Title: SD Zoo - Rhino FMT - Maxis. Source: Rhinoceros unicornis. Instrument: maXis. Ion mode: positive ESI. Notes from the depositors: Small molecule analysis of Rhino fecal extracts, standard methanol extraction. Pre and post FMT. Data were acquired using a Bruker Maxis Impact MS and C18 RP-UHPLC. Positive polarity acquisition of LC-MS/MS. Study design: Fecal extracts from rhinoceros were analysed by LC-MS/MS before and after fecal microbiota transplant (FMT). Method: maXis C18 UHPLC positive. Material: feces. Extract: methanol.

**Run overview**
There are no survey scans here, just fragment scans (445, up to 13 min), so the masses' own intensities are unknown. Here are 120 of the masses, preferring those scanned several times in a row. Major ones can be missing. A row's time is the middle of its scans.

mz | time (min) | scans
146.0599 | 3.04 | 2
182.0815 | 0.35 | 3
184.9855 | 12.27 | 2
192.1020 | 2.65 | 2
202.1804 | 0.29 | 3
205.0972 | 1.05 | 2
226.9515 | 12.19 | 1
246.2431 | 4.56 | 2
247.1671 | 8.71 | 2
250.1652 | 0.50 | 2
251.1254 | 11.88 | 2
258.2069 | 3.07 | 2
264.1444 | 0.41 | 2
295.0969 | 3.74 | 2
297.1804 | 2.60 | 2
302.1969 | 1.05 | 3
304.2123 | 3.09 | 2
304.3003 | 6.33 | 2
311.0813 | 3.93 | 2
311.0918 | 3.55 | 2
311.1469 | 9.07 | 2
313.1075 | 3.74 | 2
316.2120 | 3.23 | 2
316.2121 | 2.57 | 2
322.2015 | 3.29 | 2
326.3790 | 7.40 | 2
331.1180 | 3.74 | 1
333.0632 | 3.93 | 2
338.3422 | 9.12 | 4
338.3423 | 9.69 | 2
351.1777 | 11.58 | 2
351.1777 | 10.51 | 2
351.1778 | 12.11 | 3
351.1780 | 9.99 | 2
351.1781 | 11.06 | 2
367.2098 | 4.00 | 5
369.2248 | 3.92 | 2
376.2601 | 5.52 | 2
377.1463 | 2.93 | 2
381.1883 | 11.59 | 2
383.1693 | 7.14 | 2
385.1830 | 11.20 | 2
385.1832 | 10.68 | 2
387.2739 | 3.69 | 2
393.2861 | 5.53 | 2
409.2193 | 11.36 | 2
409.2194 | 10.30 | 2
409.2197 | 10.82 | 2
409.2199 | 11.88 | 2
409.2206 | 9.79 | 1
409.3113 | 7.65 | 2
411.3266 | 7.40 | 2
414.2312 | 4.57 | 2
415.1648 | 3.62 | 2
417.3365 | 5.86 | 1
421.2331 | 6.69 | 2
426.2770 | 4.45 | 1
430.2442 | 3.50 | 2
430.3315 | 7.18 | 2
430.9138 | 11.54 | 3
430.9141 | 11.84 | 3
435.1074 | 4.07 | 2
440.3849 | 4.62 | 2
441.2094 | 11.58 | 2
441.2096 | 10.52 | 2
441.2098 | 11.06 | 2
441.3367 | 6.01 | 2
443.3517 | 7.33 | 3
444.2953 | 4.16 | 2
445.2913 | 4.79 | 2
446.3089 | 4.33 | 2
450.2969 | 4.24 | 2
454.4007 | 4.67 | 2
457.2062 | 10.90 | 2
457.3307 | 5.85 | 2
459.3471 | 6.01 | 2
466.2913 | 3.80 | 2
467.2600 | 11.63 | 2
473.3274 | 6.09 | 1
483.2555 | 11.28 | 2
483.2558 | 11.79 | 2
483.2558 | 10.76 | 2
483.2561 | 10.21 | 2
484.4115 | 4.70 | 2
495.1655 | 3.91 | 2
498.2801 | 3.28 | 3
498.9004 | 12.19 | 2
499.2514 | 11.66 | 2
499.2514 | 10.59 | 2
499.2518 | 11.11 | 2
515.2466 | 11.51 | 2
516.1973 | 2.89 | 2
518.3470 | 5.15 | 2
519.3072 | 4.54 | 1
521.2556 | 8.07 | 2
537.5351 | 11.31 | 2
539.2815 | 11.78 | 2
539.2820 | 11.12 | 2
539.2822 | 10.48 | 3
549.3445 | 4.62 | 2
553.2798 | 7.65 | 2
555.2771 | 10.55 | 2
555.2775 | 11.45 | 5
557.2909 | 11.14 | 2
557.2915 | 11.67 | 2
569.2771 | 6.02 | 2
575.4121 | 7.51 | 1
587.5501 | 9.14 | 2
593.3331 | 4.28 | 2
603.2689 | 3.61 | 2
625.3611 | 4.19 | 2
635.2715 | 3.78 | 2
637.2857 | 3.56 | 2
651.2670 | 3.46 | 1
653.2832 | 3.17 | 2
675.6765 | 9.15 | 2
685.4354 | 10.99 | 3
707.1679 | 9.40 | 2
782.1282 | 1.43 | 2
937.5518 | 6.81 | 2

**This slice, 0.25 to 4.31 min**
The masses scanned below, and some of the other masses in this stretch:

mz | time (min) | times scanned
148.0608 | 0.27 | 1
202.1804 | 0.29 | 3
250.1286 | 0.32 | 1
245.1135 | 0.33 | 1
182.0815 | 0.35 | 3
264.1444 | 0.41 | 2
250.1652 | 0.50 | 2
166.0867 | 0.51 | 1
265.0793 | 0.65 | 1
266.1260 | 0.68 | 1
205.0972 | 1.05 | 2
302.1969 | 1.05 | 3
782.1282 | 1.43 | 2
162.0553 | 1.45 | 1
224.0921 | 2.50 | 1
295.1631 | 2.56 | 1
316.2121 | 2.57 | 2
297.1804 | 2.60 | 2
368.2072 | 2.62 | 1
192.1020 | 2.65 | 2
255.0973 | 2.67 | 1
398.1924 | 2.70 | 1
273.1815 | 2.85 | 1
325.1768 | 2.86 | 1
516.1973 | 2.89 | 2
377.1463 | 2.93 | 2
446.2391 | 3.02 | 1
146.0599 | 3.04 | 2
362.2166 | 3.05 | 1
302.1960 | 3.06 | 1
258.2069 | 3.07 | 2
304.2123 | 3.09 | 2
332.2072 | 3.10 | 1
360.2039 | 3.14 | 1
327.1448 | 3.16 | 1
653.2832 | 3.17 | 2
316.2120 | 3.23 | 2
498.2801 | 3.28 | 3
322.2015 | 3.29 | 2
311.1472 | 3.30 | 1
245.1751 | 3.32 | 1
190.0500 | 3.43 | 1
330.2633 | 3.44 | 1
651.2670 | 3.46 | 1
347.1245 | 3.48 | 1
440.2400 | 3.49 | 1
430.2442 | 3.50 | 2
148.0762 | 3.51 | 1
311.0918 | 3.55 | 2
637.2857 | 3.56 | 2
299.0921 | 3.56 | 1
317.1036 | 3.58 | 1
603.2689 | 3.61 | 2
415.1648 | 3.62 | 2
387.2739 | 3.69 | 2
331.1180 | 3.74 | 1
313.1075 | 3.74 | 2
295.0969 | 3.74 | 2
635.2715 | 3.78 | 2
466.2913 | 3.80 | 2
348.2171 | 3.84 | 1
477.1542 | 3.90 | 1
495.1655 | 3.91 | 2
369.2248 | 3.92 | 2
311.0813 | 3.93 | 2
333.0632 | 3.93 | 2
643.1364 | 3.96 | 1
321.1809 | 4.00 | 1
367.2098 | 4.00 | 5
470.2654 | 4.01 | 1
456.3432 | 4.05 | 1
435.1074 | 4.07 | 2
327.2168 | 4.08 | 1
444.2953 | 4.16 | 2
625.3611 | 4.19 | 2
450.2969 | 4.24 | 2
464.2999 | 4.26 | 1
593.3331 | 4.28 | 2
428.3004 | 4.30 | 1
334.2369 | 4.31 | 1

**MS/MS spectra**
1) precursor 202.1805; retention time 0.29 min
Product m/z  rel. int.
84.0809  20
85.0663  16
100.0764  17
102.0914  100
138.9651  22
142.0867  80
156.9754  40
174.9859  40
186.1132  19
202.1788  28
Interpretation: [M+H]+ of C11H23NO2; a weak lead is 4-Hydroxy-1-(2-hydroxyethyl)-2,2,6,6-tetramethylpiperidine, CC1(C)CC(O)CC(C)(C)N1CCO or something close to it. Much of the strong signal is not assigned to this ion.

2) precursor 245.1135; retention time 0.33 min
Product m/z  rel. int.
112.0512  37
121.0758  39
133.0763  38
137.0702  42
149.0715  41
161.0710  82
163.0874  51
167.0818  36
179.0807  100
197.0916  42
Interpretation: C10H17N2O5+; most likely C10H16N2O5 as [M+H]+. No structure assigned. Likely class: Diazines.
Ranked candidates for C10H16N2O5 [M+H]+:
  0.14 OCC(O)Cc1cnc(C(O)C(O)CO)cn1
  0.09 1-[6-(2,3-dihydroxypropyl)pyrazin-2-yl]propane-1,2,3-triol, OCC(O)Cc1cncc(C(O)C(O)CO)n1
  0.04 1-[6-(3,3-dihydroxypropyl)pyrazin-2-yl]propane-1,2,3-triol, OCC(O)C(O)c1cncc(CCC(O)O)n1
  0.73 not listed
Peaks:
  m/z 121.0758 C7H9N2+
  m/z 133.0763 C8H9N2+
  m/z 149.0715 C8H9N2O+
  m/z 161.0710 C9H9N2O+
  m/z 163.0874 C9H11N2O+
  m/z 167.0818 C8H11N2O2+
  m/z 197.0916 C9H13N2O3+

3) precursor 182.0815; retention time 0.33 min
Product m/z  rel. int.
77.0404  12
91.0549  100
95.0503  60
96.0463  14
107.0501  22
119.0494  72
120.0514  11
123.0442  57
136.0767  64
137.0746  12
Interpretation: Tentative: Tyrosine (C9H11NO3, [M+H]+), c1cc(CC(N)C(=O)O)ccc1O, or a close isomer.
Peaks:
  m/z 91.0549 C7H7+
  m/z 95.0503 C6H7O+
  m/z 107.0501 C7H7O+
  m/z 119.0494 C8H7O+
  m/z 136.0767 C8H10NO+

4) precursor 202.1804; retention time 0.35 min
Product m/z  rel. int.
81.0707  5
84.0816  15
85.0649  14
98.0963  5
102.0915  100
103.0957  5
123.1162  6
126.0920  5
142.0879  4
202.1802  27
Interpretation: [M+H]+, C11H23NO2, CC1(C)CC(O)CC(C)(C)N1CCO, 4-Hydroxy-1-(2-hydroxyethyl)-2,2,6,6-tetramethylpiperidine [level 2].
Peaks:
  m/z 81.0707 C6H9+
  m/z 84.0816 C5H10N+ tetrahydropyridinium (piperidine type)
  m/z 85.0649 C5H9O+
  m/z 102.0915 C5H12NO+
  m/z 123.1162 C9H15+
  m/z 202.1802 C11H24NO2+ precursor

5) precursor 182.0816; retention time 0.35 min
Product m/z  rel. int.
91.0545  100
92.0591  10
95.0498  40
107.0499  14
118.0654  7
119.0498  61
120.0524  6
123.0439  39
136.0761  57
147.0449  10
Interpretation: C9H11NO3, seen as [M+H]+. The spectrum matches Tyrosine, NC(Cc1ccc(O)cc1)C(=O)O (MSI level 2). Belongs to Organic acids and derivatives > Carboxylic acids and derivatives.
Peaks:
  m/z 91.0545 C7H7+ benzyl/tropylium
  m/z 95.0498 C6H7O+ (piece *c1ccc(O)cc1)
  m/z 107.0499 C7H7O+ hydroxybenzyl
  m/z 118.0654 C8H8N+
  m/z 119.0498 C8H7O+
  m/z 136.0761 C8H10NO+ tyrosine immonium
  m/z 147.0449 C9H7O2+

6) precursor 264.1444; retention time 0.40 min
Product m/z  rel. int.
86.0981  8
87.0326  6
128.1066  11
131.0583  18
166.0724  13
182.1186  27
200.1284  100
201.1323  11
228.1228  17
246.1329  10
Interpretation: C11H22NO6+; most likely C11H21NO6 as [M+H]+. No structure assigned. Likely class: Carboxylic acids and derivatives.
Ranked candidates for C11H21NO6 [M+H]+:
  0.19 CC(C)CC(NCC(=O)C(O)C(O)CO)C(=O)O
  0.16 CC(C)CC(NCC1(O)OCC(O)C1O)C(=O)O (in silico)
  0.65 not listed
Peaks:
  m/z 128.1066 C7H14NO+
  m/z 166.0724 C5H12NO5+
  m/z 182.1186 C10H16NO2+
  m/z 200.1284 C10H18NO3+
  m/z 228.1228 C11H18NO4+
  m/z 246.1329 C11H20NO5+

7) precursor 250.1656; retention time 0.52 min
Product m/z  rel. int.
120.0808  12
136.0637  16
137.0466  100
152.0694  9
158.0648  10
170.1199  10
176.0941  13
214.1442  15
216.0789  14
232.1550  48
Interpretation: Tentative composition C11H24NO5+. This scan alone may not settle the call.

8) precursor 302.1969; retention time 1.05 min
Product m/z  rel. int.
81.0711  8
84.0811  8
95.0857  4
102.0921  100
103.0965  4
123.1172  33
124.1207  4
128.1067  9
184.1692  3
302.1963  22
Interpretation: [M+H]+ of C15H27NO5; best candidate, uncertain: CC1(C)CC(OC(=O)CCC(=O)O)CC(C)(C)N1CCO.
Ranked candidates for C15H27NO5 [M+H]+:
  0.65 CC1(C)CC(OC(=O)CCC(=O)O)CC(C)(C)N1CCO
  0.05 CC1(C)CC(O)CC(C)(C)N1CCOC(=O)CCC(=O)O
  0.04 CCON1C(C)(C)CC(OC(=O)CCC(=O)O)CC1(C)C
  0.03 CC(O)N1C(C)(C)CC(OC(=O)CCC(=O)O)CC1(C)C
  0.23 not listed
Peaks:
  m/z 81.0711 C6H9+
  m/z 84.0811 C5H10N+
  m/z 95.0857 C7H11+
  m/z 102.0921 C5H12NO+
  m/z 123.1172 C9H15+
  m/z 128.1067 C7H14NO+
  m/z 302.1963 C15H28NO5+ precursor

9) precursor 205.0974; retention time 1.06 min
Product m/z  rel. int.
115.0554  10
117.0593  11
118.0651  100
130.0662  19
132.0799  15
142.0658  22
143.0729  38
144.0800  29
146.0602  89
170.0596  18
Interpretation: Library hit: Tryptophan; C11H12N2O2; [M+H]+; NC(Cc1c[nH]c2ccccc12)C(=O)O. (Organoheterocyclic compounds > Indoles and derivatives).
Peaks:
  m/z 115.0554 C9H7+
  m/z 118.0651 C8H8N+ (piece *c1c[nH]c2ccccc12)
  m/z 130.0662 C9H8N+ indolylmethyl (quinolinium)
  m/z 142.0658 C10H8N+
  m/z 143.0729 C10H9N+•
  m/z 146.0602 C9H8NO+
  m/z 170.0596 C11H8NO+

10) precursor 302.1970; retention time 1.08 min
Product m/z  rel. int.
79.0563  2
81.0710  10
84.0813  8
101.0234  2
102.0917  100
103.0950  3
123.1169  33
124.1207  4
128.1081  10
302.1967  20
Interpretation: [M+H]+ of C15H27NO5; best candidate, uncertain: CC1(C)CC(OC(=O)CCC(=O)O)CC(C)(C)N1CCO.
Ranked candidates for C15H27NO5 [M+H]+:
  0.66 CC1(C)CC(OC(=O)CCC(=O)O)CC(C)(C)N1CCO
  0.05 CC1(C)CC(O)CC(C)(C)N1CCOC(=O)CCC(=O)O
  0.04 CCON1C(C)(C)CC(OC(=O)CCC(=O)O)CC1(C)C
  0.03 CC(O)N1C(C)(C)CC(OC(=O)CCC(=O)O)CC1(C)C
  0.22 not listed
Peaks:
  m/z 81.0710 C6H9+
  m/z 84.0813 C5H10N+
  m/z 102.0917 C5H12NO+
  m/z 123.1169 C9H15+
  m/z 128.1081 C7H14NO+
  m/z 302.1967 C15H28NO5+ precursor

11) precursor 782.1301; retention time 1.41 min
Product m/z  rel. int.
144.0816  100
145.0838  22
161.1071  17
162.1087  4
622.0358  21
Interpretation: Fragments with one fitting formula: 161.1071 C10H13N2+, 144.0816 C10H10N+.

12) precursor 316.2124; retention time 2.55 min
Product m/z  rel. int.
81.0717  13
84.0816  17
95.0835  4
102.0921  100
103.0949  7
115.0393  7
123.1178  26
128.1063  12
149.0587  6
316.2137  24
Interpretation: C16H30NO5+; most likely C16H29NO5 as [M+H]+. No structure assigned. Likely class: Fatty Acyls.
Ranked candidates for C16H29NO5 [M+H]+:
  0.11 COC(=O)CCC(=O)OCCN1C(C)(C)CC(O)CC1(C)C
  0.03 CC1(C)CC(OC(=O)CCCC(=O)O)CC(C)(C)N1CCO (in silico)
  0.03 COC(=O)CCC(=O)OC1CC(C)(C)N(CCO)C(C)(C)C1 (in silico)
  0.83 not listed
Peaks:
  m/z 84.0816 C5H10N+
  m/z 102.0921 C5H12NO+
  m/z 115.0393 C5H7O3+
  m/z 123.1178 C9H15+
  m/z 316.2137 C16H30NO5+ precursor

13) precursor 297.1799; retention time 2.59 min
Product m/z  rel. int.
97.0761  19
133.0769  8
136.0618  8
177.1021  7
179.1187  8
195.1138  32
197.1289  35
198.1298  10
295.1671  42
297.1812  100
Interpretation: Tentative composition C15H25N2O4+.
Peaks:
  m/z 97.0761 C5H9N2+
  m/z 133.0769 C8H9N2+
  m/z 136.0618 C4H10NO4+
  m/z 177.1021 C10H13N2O+
  m/z 179.1187 C10H15N2O+
  m/z 195.1138 C10H15N2O2+
  m/z 197.1289 C10H17N2O2+
  m/z 297.1812 C15H25N2O4+ precursor

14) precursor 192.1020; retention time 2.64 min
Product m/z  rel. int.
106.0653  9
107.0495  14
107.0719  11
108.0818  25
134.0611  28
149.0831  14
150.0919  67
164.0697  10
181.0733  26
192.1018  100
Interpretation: Composition C11H14NO2+; not identified further.
Peaks:
  m/z 106.0653 C7H8N+
  m/z 107.0495 C7H7O+
  m/z 108.0818 C7H10N+
  m/z 134.0611 C8H8NO+
  m/z 149.0831 C9H11NO+•
  m/z 150.0919 C9H12NO+
  m/z 192.1018 C11H14NO2+ precursor

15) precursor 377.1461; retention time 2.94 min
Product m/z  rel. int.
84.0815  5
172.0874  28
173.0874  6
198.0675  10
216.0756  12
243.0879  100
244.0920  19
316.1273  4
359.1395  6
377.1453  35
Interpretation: Formula C17H20N4O6, ion [M+H]+. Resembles Riboflavin (Cc1cc2nc3c(=O)[nH]c(=O)nc-3n(CC(O)C(O)C(O)CO)c2cc1C) but not peak for peak; possibly an isomer. Compound class: Organoheterocyclic compounds > Pteridines and derivatives.
Peaks:
  m/z 172.0874 C10H10N3+
  m/z 198.0675 C11H8N3O+
  m/z 216.0756 C8H12N2O5+•
  m/z 377.1453 C17H21N4O6+ precursor

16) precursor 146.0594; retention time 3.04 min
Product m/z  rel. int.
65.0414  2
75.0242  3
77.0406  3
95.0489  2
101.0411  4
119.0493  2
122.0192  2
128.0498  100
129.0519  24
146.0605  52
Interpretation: Composition C9H8NO+; not identified further. Likely class: Isoquinolines and derivatives.
Peaks:
  m/z 128.0498 C9H6N+
  m/z 146.0605 C9H8NO+ precursor

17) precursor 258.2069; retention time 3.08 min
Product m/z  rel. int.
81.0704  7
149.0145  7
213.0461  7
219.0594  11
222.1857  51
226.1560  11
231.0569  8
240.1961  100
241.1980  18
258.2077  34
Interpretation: C14H28NO3+; most likely C14H27NO3 as [M+H]+. No structure assigned. This scan alone may not settle the call.
Ranked candidates for C14H27NO3 [M+H]+:
  0.11 CC1NC(CCCCCCCC(=O)O)CCC1O
  0.89 not listed
Peaks:
  m/z 81.0704 C6H9+
  m/z 222.1857 C14H24NO+
  m/z 240.1961 C14H26NO2+
  m/z 258.2077 C14H28NO3+ precursor

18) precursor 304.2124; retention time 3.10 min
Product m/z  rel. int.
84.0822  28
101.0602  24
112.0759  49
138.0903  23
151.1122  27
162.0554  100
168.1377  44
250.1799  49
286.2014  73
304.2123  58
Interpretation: C15H30NO5+; most likely C15H29NO5 as [M+H]+. No structure assigned. Likely class: Fatty Acyls.
Ranked candidates for C15H29NO5 [M+H]+:
  0.11 O=C(O)CCCCCCCC(O)CNCCCCC(=O)O (in silico)
  0.89 not listed
Peaks:
  m/z 101.0602 C5H9O2+
  m/z 112.0759 C6H10NO+
  m/z 151.1122 C10H15O+
  m/z 168.1377 C10H18NO+
  m/z 250.1799 C15H24NO2+
  m/z 286.2014 C15H28NO4+
  m/z 304.2123 C15H30NO5+ precursor

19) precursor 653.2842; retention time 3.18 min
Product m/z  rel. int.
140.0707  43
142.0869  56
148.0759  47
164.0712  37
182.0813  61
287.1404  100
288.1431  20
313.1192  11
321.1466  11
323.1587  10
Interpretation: Tentative composition C33H41N4O10+.
Peaks:
  m/z 140.0707 C7H10NO2+
  m/z 142.0869 C7H12NO2+
  m/z 148.0759 C9H10NO+
  m/z 164.0712 C9H10NO2+
  m/z 182.0813 C9H12NO3+
  m/z 287.1404 C16H19N2O3+
  m/z 313.1192 C17H17N2O4+
  m/z 321.1466 C16H21N2O5+

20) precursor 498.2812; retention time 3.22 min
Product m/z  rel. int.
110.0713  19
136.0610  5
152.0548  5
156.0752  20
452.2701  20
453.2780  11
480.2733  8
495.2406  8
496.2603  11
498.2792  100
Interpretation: Precursor loses H2O to 480.2733. Fragments with one fitting formula: 110.0713 C5H8N3+. Often a marker: 110.0713 (histidine immonium); isomers are possible.

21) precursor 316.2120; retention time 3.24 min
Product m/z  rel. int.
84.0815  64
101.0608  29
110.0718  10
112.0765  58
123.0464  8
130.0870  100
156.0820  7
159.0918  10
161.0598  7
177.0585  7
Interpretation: Tentative composition C16H30NO5+.
Peaks:
  m/z 84.0815 C5H10N+
  m/z 101.0608 C5H9O2+
  m/z 112.0765 C6H10NO+
  m/z 130.0870 C6H12NO2+
  m/z 156.0820 C11H10N+
  m/z 161.0598 C10H9O2+

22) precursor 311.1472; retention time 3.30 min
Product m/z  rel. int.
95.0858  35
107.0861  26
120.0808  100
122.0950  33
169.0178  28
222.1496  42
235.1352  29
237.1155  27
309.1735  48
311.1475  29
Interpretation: Fragments with one fitting formula: 120.0808 C8H10N+, 107.0861 C8H11+, 95.0858 C7H11+. Often a marker: 120.0808 (phenylalanine immonium); isomers are possible.

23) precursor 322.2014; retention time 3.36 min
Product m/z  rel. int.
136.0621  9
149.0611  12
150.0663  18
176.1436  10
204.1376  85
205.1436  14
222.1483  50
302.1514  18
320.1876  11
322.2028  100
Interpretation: C18H28NO4+; most likely C18H27NO4 as [M+H]+. No structure assigned.
Ranked candidates for C18H27NO4 [M+H]+:
  0.14 3,6-Ditigloyloxytropane, CC=C(C)C(=O)OC1CC2CC(OC(=O)C(C)=CC)C(C1)N2C
  0.86 not listed
Peaks:
  m/z 149.0611 C9H9O2+
  m/z 176.1436 C12H18N+
  m/z 204.1376 C13H18NO+
  m/z 222.1483 C13H20NO2+
  m/z 322.2028 C18H28NO4+ precursor

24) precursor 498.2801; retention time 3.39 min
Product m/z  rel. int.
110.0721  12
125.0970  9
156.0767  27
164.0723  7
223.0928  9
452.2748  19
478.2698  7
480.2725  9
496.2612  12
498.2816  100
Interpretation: Precursor loses H2O to 480.2725, CH2O2 to 452.2748. Fragments with one fitting formula: 156.0767 C6H10N3O2+, 125.0970 C8H13O+.

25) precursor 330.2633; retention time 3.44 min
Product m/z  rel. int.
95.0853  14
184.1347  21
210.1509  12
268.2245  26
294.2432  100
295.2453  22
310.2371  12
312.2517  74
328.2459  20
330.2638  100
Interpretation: Tentative composition C18H36NO4+.

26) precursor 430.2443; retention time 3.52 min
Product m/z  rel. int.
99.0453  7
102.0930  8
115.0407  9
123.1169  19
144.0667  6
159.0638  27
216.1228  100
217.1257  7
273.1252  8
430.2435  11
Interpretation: Tentative composition C21H36NO8+. This scan alone may not settle the call.
Peaks:
  m/z 99.0453 C5H7O2+
  m/z 123.1169 C9H15+
  m/z 144.0667 C6H10NO3+
  m/z 216.1228 C10H18NO4+
  m/z 430.2435 C21H36NO8+ precursor

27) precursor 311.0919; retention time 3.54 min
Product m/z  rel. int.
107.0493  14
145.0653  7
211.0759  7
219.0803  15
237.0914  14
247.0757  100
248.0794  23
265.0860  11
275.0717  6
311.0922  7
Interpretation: C18H15O5+; most likely C18H14O5 as [M+H]+. No structure assigned.
Peaks:
  m/z 107.0493 C7H7O+
  m/z 145.0653 C10H9O+
  m/z 211.0759 C14H11O2+
  m/z 219.0803 C16H11O+
  m/z 237.0914 C16H13O2+
  m/z 247.0757 C17H11O2+
  m/z 265.0860 C17H13O3+
  m/z 275.0717 C18H11O3+
  m/z 311.0922 C18H15O5+ precursor

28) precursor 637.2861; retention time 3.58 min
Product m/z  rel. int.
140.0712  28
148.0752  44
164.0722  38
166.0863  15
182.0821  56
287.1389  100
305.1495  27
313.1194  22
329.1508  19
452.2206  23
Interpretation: Tentative composition C33H41N4O9+.
Peaks:
  m/z 140.0712 C7H10NO2+
  m/z 148.0752 C9H10NO+
  m/z 166.0863 C9H12NO2+
  m/z 182.0821 C9H12NO3+
  m/z 287.1389 C16H19N2O3+
  m/z 305.1495 C16H21N2O4+
  m/z 313.1194 C17H17N2O4+
  m/z 329.1508 C18H21N2O4+

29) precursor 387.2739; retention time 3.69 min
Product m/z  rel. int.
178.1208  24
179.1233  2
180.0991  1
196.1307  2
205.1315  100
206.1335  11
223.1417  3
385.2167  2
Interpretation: Composition C20H36N4NaO2+; not identified further.
Peaks:
  m/z 178.1208 C9H17NNaO+
  m/z 205.1315 C10H18N2NaO+

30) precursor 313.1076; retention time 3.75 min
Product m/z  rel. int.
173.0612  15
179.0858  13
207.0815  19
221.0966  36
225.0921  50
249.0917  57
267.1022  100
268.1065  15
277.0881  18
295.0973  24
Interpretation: C18H17O5+; most likely C18H16O5 as [M+H]+. No structure assigned.
Peaks:
  m/z 173.0612 C11H9O2+
  m/z 179.0858 C14H11+
  m/z 207.0815 C15H11O+
  m/z 221.0966 C16H13O+
  m/z 225.0921 C15H13O2+
  m/z 249.0917 C17H13O2+
  m/z 267.1022 C17H15O3+
  m/z 277.0881 C18H13O3+
  m/z 295.0973 C18H15O4+

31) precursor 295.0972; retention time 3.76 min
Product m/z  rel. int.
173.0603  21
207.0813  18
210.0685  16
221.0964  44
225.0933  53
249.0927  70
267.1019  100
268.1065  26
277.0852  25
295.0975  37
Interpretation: Elutes with scan 30, and together they fit one molecule, C18H16O5, as [M+H]+ there and [M+H-H2O]+ here. So this ion is probably C18H15O4+.
Peaks:
  m/z 173.0603 C11H9O2+
  m/z 207.0813 C15H11O+
  m/z 210.0685 C14H10O2+•
  m/z 221.0964 C16H13O+
  m/z 249.0927 C17H13O2+
  m/z 267.1019 C17H15O3+
  m/z 277.0852 C18H13O3+
  m/z 295.0975 C18H15O4+ precursor

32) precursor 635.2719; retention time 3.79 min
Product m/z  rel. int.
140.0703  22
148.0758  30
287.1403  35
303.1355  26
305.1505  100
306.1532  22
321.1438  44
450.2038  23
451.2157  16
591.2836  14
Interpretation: C33H39N4O9+; most likely C33H38N4O9 as [M+H]+. No structure assigned. Likely class: Tetrapyrroles and derivatives.
Peaks:
  m/z 140.0703 C7H10NO2+
  m/z 148.0758 C9H10NO+
  m/z 287.1403 C16H19N2O3+
  m/z 303.1355 C16H19N2O4+
  m/z 305.1505 C16H21N2O4+
  m/z 321.1438 C16H21N2O5+
  m/z 450.2038 C25H28N3O5+
  m/z 591.2836 C32H39N4O7+

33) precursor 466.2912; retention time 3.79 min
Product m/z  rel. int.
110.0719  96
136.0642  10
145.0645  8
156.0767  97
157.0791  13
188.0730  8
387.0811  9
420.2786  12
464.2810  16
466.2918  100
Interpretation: Fragments with one fitting formula: 156.0767 C6H10N3O2+.

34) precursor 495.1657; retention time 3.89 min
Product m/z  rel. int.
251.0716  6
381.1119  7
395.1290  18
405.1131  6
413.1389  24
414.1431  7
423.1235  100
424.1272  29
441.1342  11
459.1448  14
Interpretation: Tentative composition C27H27O9+.
Peaks:
  m/z 251.0716 C16H11O3+
  m/z 381.1119 C25H17O4+
  m/z 395.1290 C26H19O4+
  m/z 405.1131 C27H17O4+
  m/z 413.1389 C26H21O5+
  m/z 423.1235 C27H19O5+
  m/z 441.1342 C27H21O6+
  m/z 459.1448 C27H23O7+

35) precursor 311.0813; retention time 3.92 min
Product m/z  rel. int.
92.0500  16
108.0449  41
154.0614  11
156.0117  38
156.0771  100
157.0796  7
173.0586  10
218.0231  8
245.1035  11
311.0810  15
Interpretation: Likely Sulfadimethoxine, COc1cc(NS(=O)(=O)c2ccc(N)cc2)nc(OC)n1 (C12H14N4O4S, [M+H]+). Likely class: Benzene and substituted derivatives.
Ranked candidates for C12H14N4O4S [M+H]+:
  0.79 Sulfadimethoxine, COc1cc(NS(=O)(=O)c2ccc(N)cc2)nc(OC)n1
  0.09 sulphamoprine, COc1cc(OC)nc(NS(=O)(=O)c2ccc(N)cc2)n1
  0.05 Sulfadoxine, COc1ncnc(NS(=O)(=O)c2ccc(N)cc2)c1OC
  0.07 not listed
Peaks:
  m/z 92.0500 C6H6N+ (piece *c1ccc(N)cc1)
  m/z 108.0449 C6H6NO+
  m/z 154.0614 C6H8N3O2+ (piece *Nc1cc(OC)nc(OC)n1)
  m/z 156.0117 C6H6NO2S+ (piece *S(=O)(=O)c1ccc(N)cc1)
  m/z 156.0771 C6H10N3O2+ (piece *Nc1cc(OC)nc(OC)n1)
  m/z 218.0231 C6H8N3O4S+ (piece *S(=O)(=O)Nc1cc(OC)nc(OC)n1)
  m/z 245.1035 C12H13N4O2+
  m/z 311.0810 C12H15N4O4S+ precursor

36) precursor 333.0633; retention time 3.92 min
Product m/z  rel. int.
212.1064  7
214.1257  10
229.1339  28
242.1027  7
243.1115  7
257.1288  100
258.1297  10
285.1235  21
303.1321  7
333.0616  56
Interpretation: Comes out with scan 35, and the two masses fit one molecule, C12H14N4O4S, as [M+H]+ there and [M+Na]+ here. The ion is then C12H14N4NaO4S+.

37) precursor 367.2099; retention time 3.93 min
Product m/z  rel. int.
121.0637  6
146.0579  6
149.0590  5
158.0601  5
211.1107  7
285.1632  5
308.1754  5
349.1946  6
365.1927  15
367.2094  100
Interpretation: Tentative composition C18H32NaO6+. This scan alone may not settle the call.

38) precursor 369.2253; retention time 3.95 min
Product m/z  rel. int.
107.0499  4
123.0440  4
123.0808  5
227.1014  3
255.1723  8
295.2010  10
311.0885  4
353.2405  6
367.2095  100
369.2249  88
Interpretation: Tentative composition C18H34NaO6+.

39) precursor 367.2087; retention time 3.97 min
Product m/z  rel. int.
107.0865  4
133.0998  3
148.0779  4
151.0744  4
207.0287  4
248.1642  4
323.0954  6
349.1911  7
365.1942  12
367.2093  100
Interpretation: Tentative composition C18H32NaO6+. This scan alone may not settle the call.

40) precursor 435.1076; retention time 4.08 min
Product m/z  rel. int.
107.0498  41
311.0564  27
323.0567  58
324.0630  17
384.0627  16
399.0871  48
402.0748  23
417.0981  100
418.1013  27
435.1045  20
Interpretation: C24H19O8+; most likely C24H18O8 as [M+H]+. No structure assigned.
Peaks:
  m/z 107.0498 C7H7O+
  m/z 311.0564 C17H11O6+
  m/z 323.0567 C18H11O6+
  m/z 384.0627 C23H12O6+•
  m/z 399.0871 C24H15O6+
  m/z 402.0748 C23H14O7+•
  m/z 417.0981 C24H17O7+
  m/z 435.1045 C24H19O8+ precursor

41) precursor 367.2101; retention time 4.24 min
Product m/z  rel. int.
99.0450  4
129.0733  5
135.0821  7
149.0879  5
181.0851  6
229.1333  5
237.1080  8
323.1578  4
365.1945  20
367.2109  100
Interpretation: Tentative composition C18H32NaO6+. This scan alone may not settle the call.

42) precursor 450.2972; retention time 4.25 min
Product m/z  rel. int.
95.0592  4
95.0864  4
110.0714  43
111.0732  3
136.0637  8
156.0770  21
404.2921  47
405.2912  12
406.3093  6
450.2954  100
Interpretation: C24H40N3O5+; most likely C24H39N3O5 as [M+H]+. No structure assigned. Likely class: Carboxylic acids and derivatives.
Peaks:
  m/z 95.0864 C7H11+
  m/z 110.0714 C5H8N3+
  m/z 136.0637 C7H8N2O+•
  m/z 156.0770 C6H10N3O2+
  m/z 404.2921 C23H38N3O3+
  m/z 406.3093 C23H40N3O3+
  m/z 450.2954 C24H40N3O5+ precursor

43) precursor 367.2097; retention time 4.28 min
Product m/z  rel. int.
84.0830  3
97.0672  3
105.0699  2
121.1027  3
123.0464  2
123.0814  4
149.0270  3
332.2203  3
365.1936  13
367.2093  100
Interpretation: Tentative composition C18H32NaO6+.

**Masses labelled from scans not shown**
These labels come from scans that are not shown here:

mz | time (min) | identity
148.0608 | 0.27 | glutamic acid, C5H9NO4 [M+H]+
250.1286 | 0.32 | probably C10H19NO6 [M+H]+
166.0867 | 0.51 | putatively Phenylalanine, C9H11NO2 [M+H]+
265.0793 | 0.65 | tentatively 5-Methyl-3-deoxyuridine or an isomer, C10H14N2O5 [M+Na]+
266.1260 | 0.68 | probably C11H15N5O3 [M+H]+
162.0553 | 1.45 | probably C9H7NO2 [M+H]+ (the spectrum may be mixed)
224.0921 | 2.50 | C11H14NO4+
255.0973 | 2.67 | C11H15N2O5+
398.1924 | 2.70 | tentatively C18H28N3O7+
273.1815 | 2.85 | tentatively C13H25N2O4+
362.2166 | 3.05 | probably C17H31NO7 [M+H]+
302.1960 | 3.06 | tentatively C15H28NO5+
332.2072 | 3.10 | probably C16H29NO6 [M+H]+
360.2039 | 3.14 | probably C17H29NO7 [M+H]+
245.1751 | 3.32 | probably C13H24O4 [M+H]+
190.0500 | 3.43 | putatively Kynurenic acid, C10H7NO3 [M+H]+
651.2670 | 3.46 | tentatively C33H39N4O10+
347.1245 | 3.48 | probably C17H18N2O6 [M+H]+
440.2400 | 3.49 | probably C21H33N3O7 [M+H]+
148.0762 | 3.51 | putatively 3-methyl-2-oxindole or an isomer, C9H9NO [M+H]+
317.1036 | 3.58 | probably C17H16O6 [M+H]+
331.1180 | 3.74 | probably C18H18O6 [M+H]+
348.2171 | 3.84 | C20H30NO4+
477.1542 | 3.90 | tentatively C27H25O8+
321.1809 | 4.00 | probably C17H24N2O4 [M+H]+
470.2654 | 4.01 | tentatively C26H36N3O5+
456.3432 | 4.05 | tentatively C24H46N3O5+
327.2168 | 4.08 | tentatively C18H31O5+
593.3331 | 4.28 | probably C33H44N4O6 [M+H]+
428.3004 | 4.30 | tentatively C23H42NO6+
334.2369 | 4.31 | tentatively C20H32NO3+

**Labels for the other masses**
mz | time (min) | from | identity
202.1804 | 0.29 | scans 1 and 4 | putatively 4-Hydroxy-1-(2-hydroxyethyl)-2,2,6,6-tetramethylpiperidine, C11H23NO2 [M+H]+, usually a lab contaminant
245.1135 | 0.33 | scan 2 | probably C10H16N2O5 [M+H]+
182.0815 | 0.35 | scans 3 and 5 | putatively Tyrosine, C9H11NO3 [M+H]+
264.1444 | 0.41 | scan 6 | probably C11H21NO6 [M+H]+
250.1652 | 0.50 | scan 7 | tentatively C11H24NO5+
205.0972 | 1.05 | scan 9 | putatively Tryptophan, C11H12N2O2 [M+H]+
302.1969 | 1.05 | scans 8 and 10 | tentatively CC1(C)CC(OC(=O)CCC(=O)O)CC(C)(C)N1CCO, C15H27NO5 [M+H]+, usually a lab contaminant
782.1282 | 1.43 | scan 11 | unassigned
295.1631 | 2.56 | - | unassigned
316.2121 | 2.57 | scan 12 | probably C16H29NO5 [M+H]+
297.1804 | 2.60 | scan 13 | tentatively C15H25N2O4+
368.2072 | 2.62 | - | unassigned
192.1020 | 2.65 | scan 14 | C11H14NO2+
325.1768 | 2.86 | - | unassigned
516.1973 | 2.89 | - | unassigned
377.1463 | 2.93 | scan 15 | tentatively Riboflavin or an isomer, C17H20N4O6 [M+H]+
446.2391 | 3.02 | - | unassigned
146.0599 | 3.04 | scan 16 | C9H8NO+
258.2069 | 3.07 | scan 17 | probably C14H27NO3 [M+H]+
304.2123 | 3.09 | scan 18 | probably C15H29NO5 [M+H]+
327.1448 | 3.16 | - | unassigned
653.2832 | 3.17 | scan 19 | tentatively C33H41N4O10+
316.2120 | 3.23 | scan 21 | tentatively C16H30NO5+
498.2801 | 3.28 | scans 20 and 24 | unassigned
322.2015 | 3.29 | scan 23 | probably C18H27NO4 [M+H]+
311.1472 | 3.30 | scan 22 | unassigned
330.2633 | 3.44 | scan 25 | tentatively C18H36NO4+
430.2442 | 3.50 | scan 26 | tentatively C21H36NO8+
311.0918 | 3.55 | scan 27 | probably C18H14O5 [M+H]+
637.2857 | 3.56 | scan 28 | tentatively C33H41N4O9+
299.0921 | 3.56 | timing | probably [M+H-H2O]+ of the molecule that gives 317.1036 (C17H16O6)
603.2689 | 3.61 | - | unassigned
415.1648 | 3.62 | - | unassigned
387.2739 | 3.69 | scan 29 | C20H36N4NaO2+
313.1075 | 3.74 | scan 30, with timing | probably [M+H-H2O]+ of the molecule that gives 331.1180 (C18H18O6)
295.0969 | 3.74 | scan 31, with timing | probably [M+H-2H2O]+ of the molecule that gives 331.1180 (C18H18O6)
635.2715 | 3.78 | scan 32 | probably C33H38N4O9 [M+H]+
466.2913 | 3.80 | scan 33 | unassigned
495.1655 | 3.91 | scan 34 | tentatively C27H27O9+
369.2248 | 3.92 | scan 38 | tentatively C18H34NaO6+
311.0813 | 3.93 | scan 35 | likely Sulfadimethoxine, C12H14N4O4S [M+H]+, often an added standard
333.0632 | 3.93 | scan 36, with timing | probably [M+Na]+ of the molecule that gives 311.0813 (likely Sulfadimethoxine), often an added standard
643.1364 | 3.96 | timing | probably [2M+Na]+ of the molecule that gives 311.0813 (likely Sulfadimethoxine), often an added standard
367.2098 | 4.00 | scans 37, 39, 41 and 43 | tentatively C18H32NaO6+
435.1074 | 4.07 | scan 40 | probably C24H18O8 [M+H]+
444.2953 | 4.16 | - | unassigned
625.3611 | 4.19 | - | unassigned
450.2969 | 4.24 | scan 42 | probably C24H39N3O5 [M+H]+
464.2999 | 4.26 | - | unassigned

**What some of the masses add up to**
- At 3.58 min, 2 masses probably come from one molecule, C17H16O6: 317.1036 [M+H]+ and 299.0921 [M+H-H2O]+.
- At 3.74 min, 3 masses probably come from one molecule, C18H18O6: 331.1180 [M+H]+, 313.1075 [M+H-H2O]+ and 295.0969 [M+H-2H2O]+.
- At 3.93 min, 3 masses probably come from one molecule, likely Sulfadimethoxine (C12H14N4O4S), often an added standard: 311.0813 [M+H]+, 333.0632 [M+Na]+ and 643.1364 [2M+Na]+.